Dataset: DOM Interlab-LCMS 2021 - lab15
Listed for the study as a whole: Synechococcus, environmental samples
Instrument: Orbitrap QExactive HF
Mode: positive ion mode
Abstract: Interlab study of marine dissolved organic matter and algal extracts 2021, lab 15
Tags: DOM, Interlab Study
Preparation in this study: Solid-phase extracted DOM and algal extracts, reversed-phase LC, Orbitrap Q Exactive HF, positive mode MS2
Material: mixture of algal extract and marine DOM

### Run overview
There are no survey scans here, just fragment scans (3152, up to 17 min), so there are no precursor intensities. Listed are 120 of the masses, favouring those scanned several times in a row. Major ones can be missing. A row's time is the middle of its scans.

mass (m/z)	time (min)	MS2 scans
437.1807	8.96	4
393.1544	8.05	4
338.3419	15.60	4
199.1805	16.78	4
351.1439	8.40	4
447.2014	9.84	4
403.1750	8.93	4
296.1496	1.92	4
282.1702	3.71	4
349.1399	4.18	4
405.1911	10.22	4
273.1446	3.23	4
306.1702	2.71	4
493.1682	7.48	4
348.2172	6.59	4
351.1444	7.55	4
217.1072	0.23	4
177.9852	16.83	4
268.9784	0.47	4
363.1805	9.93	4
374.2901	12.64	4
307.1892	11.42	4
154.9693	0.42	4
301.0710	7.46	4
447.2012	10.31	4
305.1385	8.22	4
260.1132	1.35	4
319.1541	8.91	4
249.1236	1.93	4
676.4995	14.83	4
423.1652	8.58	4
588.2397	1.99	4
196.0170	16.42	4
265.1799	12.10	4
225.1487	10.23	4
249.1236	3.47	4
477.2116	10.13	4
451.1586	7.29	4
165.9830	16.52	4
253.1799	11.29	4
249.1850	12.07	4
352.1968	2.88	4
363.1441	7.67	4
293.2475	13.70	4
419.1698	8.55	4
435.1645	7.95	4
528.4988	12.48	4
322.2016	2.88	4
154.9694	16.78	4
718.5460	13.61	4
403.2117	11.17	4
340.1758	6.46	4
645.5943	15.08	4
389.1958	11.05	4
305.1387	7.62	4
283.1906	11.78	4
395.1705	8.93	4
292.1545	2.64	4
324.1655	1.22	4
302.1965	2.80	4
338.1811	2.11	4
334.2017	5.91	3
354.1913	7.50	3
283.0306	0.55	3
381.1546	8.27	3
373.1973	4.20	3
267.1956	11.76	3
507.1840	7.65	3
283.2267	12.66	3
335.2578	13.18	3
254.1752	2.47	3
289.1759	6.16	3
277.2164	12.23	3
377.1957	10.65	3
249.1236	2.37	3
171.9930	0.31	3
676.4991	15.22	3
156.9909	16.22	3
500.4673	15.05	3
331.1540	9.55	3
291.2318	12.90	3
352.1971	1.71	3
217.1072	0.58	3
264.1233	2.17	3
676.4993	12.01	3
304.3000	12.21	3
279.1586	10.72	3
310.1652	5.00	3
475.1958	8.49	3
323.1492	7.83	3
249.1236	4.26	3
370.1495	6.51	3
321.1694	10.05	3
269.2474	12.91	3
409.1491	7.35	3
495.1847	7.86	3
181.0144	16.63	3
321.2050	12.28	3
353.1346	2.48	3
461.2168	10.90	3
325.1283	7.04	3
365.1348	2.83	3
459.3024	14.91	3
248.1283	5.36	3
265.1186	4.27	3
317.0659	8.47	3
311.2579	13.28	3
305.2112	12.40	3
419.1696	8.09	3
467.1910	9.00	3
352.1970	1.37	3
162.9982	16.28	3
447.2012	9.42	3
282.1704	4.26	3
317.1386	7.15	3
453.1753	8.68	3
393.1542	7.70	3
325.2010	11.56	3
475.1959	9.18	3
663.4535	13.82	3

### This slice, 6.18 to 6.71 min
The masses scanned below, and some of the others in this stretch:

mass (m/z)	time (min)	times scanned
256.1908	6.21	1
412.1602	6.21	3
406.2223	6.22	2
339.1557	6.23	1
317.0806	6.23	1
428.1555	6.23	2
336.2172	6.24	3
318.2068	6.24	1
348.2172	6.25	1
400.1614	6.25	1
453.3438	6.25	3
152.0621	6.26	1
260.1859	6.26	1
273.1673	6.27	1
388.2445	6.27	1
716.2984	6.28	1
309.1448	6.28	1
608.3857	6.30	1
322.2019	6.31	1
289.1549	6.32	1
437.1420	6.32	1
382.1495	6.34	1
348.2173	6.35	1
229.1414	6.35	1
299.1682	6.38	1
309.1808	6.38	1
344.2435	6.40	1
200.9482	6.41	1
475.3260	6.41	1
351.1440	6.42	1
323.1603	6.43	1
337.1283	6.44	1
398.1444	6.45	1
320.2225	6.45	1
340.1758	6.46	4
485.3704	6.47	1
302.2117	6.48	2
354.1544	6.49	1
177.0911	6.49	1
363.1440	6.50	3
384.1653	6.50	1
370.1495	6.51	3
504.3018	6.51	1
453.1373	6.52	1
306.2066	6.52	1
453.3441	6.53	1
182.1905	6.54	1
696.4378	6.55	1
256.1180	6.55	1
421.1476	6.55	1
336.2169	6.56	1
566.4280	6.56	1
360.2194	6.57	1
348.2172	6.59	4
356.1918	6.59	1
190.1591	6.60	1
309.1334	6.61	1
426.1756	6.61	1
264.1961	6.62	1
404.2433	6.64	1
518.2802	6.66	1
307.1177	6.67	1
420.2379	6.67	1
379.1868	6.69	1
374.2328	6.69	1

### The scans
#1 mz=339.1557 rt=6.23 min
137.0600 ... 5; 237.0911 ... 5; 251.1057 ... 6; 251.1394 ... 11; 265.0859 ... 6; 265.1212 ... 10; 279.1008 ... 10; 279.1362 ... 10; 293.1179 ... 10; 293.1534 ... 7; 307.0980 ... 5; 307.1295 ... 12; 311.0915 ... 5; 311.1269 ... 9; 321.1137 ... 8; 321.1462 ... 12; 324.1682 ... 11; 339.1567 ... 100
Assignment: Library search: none. Formula: undetermined. Mass differences fit H2O to 321.1462, CH4O to 307.1295, C2H4O2 to 279.1362.

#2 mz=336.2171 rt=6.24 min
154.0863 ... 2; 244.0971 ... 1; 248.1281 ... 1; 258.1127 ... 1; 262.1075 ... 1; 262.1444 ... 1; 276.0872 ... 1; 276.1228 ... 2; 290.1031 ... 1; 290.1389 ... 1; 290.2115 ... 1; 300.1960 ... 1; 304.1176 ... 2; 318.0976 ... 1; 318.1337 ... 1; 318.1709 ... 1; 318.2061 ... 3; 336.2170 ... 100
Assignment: Best ion formula, uncertain: C19H30NO4+.

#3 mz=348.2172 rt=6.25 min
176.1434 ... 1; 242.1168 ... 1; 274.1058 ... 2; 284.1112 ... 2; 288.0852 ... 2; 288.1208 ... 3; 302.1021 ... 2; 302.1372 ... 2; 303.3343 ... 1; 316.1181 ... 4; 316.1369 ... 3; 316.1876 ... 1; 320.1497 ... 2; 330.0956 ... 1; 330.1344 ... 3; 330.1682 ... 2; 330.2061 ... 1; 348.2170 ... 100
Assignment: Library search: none. Formula: undetermined.

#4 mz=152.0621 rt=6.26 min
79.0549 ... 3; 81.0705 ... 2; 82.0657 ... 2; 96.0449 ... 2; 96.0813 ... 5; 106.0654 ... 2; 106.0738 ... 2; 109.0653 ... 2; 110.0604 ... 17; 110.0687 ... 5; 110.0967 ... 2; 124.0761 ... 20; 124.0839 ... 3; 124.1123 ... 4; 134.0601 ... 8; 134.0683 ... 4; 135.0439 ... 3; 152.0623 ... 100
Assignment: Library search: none. Formula: undetermined.

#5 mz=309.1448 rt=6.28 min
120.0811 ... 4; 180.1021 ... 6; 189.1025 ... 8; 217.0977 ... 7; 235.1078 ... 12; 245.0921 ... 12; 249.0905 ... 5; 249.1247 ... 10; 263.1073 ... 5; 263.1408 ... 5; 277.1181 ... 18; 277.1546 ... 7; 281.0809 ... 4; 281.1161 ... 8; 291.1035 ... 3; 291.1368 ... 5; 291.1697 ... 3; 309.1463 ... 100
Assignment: Ion formula C15H21N2O5+; adduct and structure open.

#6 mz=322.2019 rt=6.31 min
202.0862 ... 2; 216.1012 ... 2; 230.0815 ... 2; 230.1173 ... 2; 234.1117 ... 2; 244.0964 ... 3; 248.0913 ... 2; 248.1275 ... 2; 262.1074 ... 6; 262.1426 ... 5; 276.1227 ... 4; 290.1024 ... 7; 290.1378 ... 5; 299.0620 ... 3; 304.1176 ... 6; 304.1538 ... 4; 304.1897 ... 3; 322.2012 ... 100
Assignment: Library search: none. Formula: undetermined.

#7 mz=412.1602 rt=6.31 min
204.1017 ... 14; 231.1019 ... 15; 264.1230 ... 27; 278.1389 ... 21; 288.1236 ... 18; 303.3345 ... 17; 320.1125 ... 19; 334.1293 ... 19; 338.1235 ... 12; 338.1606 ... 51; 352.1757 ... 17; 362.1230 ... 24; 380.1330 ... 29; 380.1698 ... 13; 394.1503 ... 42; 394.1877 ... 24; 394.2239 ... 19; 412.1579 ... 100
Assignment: Best ion formula, uncertain: C19H26NO9+.
Peak formulas, by exact mass:
m/z 204.1017 C12H14NO2+
m/z 231.1019 C14H15O3+ (loss of C5H11NO6)
m/z 264.1230 C14H18NO4+ (loss of C5H8O5)
m/z 278.1389 C15H20NO4+ (loss of C4H6O5)
m/z 288.1236 C16H18NO4+ (loss of C3H8O5)
m/z 334.1293 C17H20NO6+ (loss of C2H6O3)
m/z 338.1235 C16H20NO7+ (loss of C3H6O2)
m/z 338.1606 C17H24NO6+ (loss of C2H2O3)
m/z 394.1503 C19H24NO8+ (loss of H2O)
m/z 412.1579 C19H26NO9+ (precursor)

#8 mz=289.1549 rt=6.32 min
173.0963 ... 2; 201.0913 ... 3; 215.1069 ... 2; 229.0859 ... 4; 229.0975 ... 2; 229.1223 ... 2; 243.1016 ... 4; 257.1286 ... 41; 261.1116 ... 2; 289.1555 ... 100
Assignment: C16H21N2O3+; most likely C16H20N2O3 as [M+H]+. No structure assigned.
Candidates for C16H20N2O3 [M+H]+, with the chance of each:
COC(=O)c1ccc(C)cc1C1=NC(C)(C(C)C)C(=O)N1: 0.06
Imazamethabenz methyl (meta), COC(=O)c1cc(C)ccc1C1=NC(C)(C(C)C)C(=O)N1: 0.04
none of these: 0.90
Peak formulas, by exact mass:
m/z 173.0963 C12H13O+ (loss of C4H8N2O2)
m/z 201.0913 C13H13O2+ (loss of C3H8N2O)
m/z 215.1069 C14H15O2+ (loss of C2H6N2O)
m/z 229.0859 C14H13O3+ (loss of C2H8N2)
m/z 229.0975 C13H13N2O2+ (loss of C3H8O)
m/z 229.1223 C15H17O2+ (loss of CH4N2O)
m/z 243.1016 C15H15O3+ (loss of CH6N2)
m/z 257.1286 C15H17N2O2+ (loss of CH4O)
m/z 289.1555 C16H21N2O3+ (precursor)

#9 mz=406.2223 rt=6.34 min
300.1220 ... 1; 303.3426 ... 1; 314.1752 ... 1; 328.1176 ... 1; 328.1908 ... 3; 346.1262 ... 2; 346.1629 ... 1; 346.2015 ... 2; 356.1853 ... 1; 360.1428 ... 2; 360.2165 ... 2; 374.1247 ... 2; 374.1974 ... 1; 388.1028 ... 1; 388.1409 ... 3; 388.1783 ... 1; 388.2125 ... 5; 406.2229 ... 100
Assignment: C22H32NO6+; most likely C22H31NO6 as [M+H]+. No structure assigned.

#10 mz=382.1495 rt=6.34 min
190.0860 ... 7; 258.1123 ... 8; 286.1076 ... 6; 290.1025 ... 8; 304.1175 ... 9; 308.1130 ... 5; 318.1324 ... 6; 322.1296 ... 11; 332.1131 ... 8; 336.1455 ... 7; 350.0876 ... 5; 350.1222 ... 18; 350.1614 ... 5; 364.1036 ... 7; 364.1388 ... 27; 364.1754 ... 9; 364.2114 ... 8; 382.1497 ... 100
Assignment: Best ion formula, uncertain: C18H24NO8+. Another ion of the same compound would help confirm this.
Peak formulas, by exact mass:
m/z 190.0860 C11H12NO2+ (loss of C7H12O6)
m/z 258.1123 C15H16NO3+ (loss of C3H8O5)
m/z 286.1076 C16H16NO4+
m/z 290.1025 C15H16NO5+ (loss of C3H8O3)
m/z 308.1130 C15H18NO6+ (loss of C3H6O2)
m/z 318.1324 C14H22O8+•
m/z 322.1296 C16H20NO6+ (loss of C2H4O2)
m/z 332.1131 C17H18NO6+
m/z 336.1455 C17H22NO6+ (loss of CH2O2)
m/z 382.1497 C18H24NO8+ (precursor)

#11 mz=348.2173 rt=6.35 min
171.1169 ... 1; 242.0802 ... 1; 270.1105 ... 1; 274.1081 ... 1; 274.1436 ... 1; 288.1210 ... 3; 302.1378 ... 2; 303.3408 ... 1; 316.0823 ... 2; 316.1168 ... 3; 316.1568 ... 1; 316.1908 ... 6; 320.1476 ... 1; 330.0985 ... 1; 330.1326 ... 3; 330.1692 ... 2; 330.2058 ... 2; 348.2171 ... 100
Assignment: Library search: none. Formula: undetermined. Mass differences fit CH4O to 316.1908. Small ions: 171.1169 C13H15+.

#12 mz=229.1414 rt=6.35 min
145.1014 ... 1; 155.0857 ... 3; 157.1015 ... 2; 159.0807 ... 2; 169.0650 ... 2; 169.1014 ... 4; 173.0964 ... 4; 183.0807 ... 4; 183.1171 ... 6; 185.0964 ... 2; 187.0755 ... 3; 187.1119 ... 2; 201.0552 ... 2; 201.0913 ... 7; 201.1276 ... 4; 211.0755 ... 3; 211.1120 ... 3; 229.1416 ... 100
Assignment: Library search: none. Formula: undetermined.

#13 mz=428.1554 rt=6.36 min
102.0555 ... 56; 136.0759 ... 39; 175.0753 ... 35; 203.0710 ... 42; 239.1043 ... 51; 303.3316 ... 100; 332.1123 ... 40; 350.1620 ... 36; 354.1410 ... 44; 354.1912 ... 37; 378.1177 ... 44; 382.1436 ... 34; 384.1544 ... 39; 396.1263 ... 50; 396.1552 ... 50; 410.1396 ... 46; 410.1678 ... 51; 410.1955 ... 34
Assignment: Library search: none. Formula: undetermined. Small ions: 136.0759 C8H10NO+, 102.0555 C4H8NO2+. Commonly read as 136.0759 (tyrosine immonium), though other structures fit.

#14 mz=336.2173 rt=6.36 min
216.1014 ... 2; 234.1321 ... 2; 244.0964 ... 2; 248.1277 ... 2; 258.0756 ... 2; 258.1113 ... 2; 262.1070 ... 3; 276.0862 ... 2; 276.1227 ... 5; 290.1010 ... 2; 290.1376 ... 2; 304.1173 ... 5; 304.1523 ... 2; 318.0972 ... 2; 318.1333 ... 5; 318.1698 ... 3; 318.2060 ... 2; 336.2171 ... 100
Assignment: Best ion formula, uncertain: C19H30NO4+. A better scan would help confirm this.

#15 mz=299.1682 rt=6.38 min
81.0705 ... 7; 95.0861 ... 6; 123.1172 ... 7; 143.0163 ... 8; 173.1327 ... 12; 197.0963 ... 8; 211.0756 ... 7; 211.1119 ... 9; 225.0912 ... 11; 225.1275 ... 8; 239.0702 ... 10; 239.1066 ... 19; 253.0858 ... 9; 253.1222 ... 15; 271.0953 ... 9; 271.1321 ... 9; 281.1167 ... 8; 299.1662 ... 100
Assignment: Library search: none. Formula: undetermined. Small ions: 123.1172 C9H15+, 95.0861 C7H11+, 81.0705 C6H9+.

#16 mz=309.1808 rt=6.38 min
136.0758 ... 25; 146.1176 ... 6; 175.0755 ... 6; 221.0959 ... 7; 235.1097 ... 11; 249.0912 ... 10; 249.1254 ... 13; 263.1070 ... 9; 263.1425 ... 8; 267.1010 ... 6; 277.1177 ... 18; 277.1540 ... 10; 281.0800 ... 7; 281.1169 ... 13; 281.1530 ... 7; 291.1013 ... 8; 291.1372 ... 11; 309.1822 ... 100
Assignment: Best ion formula, uncertain: C16H25N2O4+. The call may need more than this one scan.

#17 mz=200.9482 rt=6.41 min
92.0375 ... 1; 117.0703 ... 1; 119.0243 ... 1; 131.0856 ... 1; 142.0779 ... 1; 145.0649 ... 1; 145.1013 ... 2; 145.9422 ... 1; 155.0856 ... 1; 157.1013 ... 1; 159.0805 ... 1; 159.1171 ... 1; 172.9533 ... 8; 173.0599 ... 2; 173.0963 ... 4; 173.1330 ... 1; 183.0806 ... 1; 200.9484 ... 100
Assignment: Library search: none. Formula: undetermined. Mass differences fit CO to 172.9533.

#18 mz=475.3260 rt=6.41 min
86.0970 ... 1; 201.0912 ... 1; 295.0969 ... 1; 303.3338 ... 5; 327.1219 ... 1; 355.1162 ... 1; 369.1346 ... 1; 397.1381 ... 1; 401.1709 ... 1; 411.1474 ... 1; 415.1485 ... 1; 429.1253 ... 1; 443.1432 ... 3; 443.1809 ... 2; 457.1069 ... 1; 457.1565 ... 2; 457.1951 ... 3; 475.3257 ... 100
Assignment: Best ion formula, uncertain: C24H44N4NaO4+. Another ion of the same compound would help confirm this.

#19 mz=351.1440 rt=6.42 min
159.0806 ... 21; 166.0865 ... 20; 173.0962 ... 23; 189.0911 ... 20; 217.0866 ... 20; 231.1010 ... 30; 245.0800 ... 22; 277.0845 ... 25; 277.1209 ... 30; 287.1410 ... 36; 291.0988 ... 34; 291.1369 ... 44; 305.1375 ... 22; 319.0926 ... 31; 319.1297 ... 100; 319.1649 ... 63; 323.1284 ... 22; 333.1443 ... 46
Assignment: Ion formula C18H23O7+; adduct and structure open. A better scan would help confirm this.

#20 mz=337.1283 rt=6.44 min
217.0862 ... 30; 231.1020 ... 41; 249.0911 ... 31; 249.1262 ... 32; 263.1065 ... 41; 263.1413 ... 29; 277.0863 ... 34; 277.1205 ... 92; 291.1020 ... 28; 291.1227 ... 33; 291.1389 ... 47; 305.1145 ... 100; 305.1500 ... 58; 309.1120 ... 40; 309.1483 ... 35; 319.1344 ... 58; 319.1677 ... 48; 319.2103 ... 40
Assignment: Ion formula C17H21O7+; adduct and structure open. A better scan would help confirm this.

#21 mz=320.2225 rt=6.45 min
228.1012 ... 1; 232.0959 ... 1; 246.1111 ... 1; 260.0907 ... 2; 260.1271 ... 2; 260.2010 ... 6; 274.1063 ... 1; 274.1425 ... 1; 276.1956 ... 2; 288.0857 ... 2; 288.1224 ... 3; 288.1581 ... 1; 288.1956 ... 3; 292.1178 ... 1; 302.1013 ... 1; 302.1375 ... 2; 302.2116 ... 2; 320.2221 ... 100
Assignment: Best ion formula, uncertain: C19H30NO3+.

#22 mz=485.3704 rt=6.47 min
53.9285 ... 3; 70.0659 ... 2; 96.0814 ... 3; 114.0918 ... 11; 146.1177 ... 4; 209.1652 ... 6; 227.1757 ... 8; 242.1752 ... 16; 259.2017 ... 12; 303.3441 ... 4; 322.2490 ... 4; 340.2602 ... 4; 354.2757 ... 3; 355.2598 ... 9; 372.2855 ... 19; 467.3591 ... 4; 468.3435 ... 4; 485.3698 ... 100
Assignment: C25H49N4O5+; most likely C25H48N4O5 as [M+H]+. No structure assigned.
Candidates for C25H48N4O5 [M+H]+, with the chance of each:
COC(=O)CCCCCNC(=O)CCCCCNC(=O)CCCCCNC(=O)CCCCCN (in silico): 0.21
none of these: 0.79
Peak formulas, by exact mass:
m/z 70.0659 C4H8N+
m/z 96.0814 C6H10N+
m/z 114.0918 C6H12NO+
m/z 146.1177 C7H16NO2+
m/z 209.1652 C12H21N2O+
m/z 227.1757 C12H23N2O2+
m/z 242.1752 C13H24NO3+
m/z 259.2017 C13H27N2O3+
m/z 322.2490 C18H32N3O2+ (loss of C7H17NO3)
m/z 340.2602 C18H34N3O3+ (loss of C7H15NO2)
m/z 354.2757 C19H36N3O3+ (loss of C6H13NO2)
m/z 355.2598 C19H35N2O4+ (loss of C6H14N2O)
m/z 467.3591 C25H47N4O4+ (loss of H2O)
m/z 468.3435 C25H46N3O5+ (loss of NH3)
m/z 485.3698 C25H49N4O5+ (precursor)

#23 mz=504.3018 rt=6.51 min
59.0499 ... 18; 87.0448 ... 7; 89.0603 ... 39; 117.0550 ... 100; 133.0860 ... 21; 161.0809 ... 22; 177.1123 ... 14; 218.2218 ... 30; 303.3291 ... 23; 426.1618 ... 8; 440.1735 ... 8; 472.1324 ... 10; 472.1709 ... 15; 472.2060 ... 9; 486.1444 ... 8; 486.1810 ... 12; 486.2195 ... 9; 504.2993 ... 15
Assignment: Ion formula C21H46NO12+; adduct and structure open. Class: Carboxylic acids and derivatives.
Candidates for C21H42O12 [M+NH4]+, with the chance of each:
O=C(O)CCOCCOCCOCCOCCOCCOCCOCCOCCOCCO: 0.13
COC(=O)COCCOCCOCCOCCOCCOCCOCCOCCOCCO: 0.05
none of these: 0.82
Peak formulas, by exact mass:
m/z 59.0499 C3H7O+
m/z 87.0448 C4H7O2+
m/z 89.0603 C4H9O2+
m/z 117.0550 C5H9O3+
m/z 133.0860 C6H13O3+
m/z 161.0809 C7H13O4+
m/z 177.1123 C8H17O4+
m/z 504.2993 C21H46NO12+ (precursor)

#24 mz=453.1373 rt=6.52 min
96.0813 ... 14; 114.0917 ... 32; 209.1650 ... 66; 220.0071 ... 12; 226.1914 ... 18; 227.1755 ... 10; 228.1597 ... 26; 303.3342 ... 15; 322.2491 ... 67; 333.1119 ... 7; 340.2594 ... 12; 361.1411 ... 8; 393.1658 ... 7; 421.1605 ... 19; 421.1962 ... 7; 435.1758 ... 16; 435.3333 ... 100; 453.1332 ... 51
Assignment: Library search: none. Formula: undetermined. Small ions: 114.0917 C6H12NO+, 96.0813 C6H10N+.

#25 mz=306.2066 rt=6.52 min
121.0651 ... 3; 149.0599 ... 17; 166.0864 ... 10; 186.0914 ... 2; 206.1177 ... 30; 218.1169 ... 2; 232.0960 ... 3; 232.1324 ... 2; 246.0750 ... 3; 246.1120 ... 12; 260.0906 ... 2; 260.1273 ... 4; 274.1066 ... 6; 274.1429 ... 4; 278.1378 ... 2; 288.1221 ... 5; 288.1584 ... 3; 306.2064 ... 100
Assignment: C18H28NO3+; most likely C18H27NO3 as [M+H]+. No structure assigned.
Candidates for C18H27NO3 [M+H]+, with the chance of each:
CC1(C)CC(O)CC(C)(C)N1CCOC(=O)c1ccccc1 (in silico): 0.13
none of these: 0.87
Peak formulas, by exact mass:
m/z 121.0651 C8H9O+ (loss of C10H19NO2)
m/z 149.0599 C9H9O2+ (loss of C9H19NO)
m/z 166.0864 C9H12NO2+ (loss of C9H16O)
m/z 206.1177 C12H16NO2+ (loss of C6H12O)
m/z 306.2064 C18H28NO3+ (precursor)

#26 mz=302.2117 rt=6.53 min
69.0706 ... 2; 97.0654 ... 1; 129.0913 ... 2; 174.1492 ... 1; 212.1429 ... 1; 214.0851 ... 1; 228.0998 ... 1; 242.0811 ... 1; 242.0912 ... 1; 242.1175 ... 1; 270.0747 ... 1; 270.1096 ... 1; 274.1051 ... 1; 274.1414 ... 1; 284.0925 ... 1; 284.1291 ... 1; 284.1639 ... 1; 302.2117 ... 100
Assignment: Best ion formula, uncertain: C19H28NO2+. Another ion of the same compound would help confirm this.

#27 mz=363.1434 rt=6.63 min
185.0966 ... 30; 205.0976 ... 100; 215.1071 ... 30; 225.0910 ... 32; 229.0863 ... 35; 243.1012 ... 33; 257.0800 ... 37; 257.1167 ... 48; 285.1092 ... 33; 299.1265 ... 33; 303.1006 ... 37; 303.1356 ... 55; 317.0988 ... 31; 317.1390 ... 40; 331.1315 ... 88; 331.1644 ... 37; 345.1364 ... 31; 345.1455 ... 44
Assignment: C19H23O7+; most likely C19H22O7 as [M+H]+. No structure assigned.

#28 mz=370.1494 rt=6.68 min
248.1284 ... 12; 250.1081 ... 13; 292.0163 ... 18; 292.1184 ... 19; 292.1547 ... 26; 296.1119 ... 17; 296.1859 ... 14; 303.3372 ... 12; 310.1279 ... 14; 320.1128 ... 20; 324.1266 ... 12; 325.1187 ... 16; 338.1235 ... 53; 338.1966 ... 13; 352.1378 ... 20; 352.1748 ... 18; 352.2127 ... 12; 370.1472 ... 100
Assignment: Best ion formula, uncertain: C17H24NO8+.
Peak formulas, by exact mass:
m/z 248.1284 C14H18NO3+ (loss of C3H6O5)
m/z 250.1081 C13H16NO4+ (loss of C4H8O4)
m/z 292.1184 C15H18NO5+ (loss of C2H6O3)
m/z 292.1547 C16H22NO4+ (loss of CH2O4)
m/z 320.1128 C16H18NO6+
m/z 338.1235 C16H20NO7+ (loss of CH4O)
m/z 370.1472 C17H24NO8+ (precursor)

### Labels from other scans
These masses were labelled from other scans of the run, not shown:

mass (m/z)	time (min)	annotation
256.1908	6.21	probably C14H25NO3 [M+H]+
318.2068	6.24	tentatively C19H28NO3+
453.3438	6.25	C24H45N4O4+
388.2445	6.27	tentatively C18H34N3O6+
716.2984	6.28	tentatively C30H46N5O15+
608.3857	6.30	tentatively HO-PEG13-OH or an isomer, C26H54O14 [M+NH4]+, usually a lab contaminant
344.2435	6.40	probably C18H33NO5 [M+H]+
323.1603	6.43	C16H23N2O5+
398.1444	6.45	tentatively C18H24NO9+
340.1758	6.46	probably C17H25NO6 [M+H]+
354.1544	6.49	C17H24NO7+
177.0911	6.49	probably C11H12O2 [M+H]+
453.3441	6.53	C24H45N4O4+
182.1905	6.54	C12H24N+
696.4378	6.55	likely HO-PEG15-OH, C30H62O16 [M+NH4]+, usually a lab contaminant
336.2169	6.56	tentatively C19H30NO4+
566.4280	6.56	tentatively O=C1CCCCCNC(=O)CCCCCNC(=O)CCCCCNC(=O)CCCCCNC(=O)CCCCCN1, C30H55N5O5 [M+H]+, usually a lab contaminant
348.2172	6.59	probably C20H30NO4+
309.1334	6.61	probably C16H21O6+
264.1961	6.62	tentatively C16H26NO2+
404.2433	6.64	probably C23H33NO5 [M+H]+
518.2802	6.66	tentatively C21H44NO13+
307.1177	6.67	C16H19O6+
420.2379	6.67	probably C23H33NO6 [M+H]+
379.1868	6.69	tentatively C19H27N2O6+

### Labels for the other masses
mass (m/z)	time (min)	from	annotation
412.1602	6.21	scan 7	tentatively C19H26NO9+
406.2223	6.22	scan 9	probably C22H31NO6 [M+H]+
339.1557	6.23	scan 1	unassigned
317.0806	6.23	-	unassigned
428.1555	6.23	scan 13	unassigned
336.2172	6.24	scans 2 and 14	tentatively C19H30NO4+
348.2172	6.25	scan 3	unassigned
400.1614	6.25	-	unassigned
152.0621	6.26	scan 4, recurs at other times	unassigned (perhaps background, or a peak's tail)
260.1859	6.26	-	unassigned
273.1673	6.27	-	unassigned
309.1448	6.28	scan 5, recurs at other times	probably C15H21N2O5+ (perhaps background, or a peak's tail)
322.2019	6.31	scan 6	unassigned
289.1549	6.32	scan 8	probably C16H20N2O3 [M+H]+
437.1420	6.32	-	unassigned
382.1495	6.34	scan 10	tentatively C18H24NO8+
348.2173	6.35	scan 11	unassigned
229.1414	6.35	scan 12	unassigned
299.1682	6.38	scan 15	unassigned
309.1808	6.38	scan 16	tentatively C16H25N2O4+
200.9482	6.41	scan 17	unassigned
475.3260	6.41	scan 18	tentatively C24H44N4NaO4+
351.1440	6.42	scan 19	probably C18H23O7+
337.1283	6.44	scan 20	probably C17H21O7+
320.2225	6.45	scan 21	tentatively C19H30NO3+
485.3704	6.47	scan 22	probably C25H48N4O5 [M+H]+
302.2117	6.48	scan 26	tentatively C19H28NO2+
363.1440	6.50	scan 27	probably C19H22O7 [M+H]+
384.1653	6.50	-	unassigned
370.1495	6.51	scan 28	tentatively C17H24NO8+
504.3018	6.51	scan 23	C21H46NO12+
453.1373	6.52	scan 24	unassigned
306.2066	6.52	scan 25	probably C18H27NO3 [M+H]+
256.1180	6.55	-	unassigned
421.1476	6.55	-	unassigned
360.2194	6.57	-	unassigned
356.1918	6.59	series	likely a PEG-type polymer or detergent, in a series 44.026 Da apart in neutral mass
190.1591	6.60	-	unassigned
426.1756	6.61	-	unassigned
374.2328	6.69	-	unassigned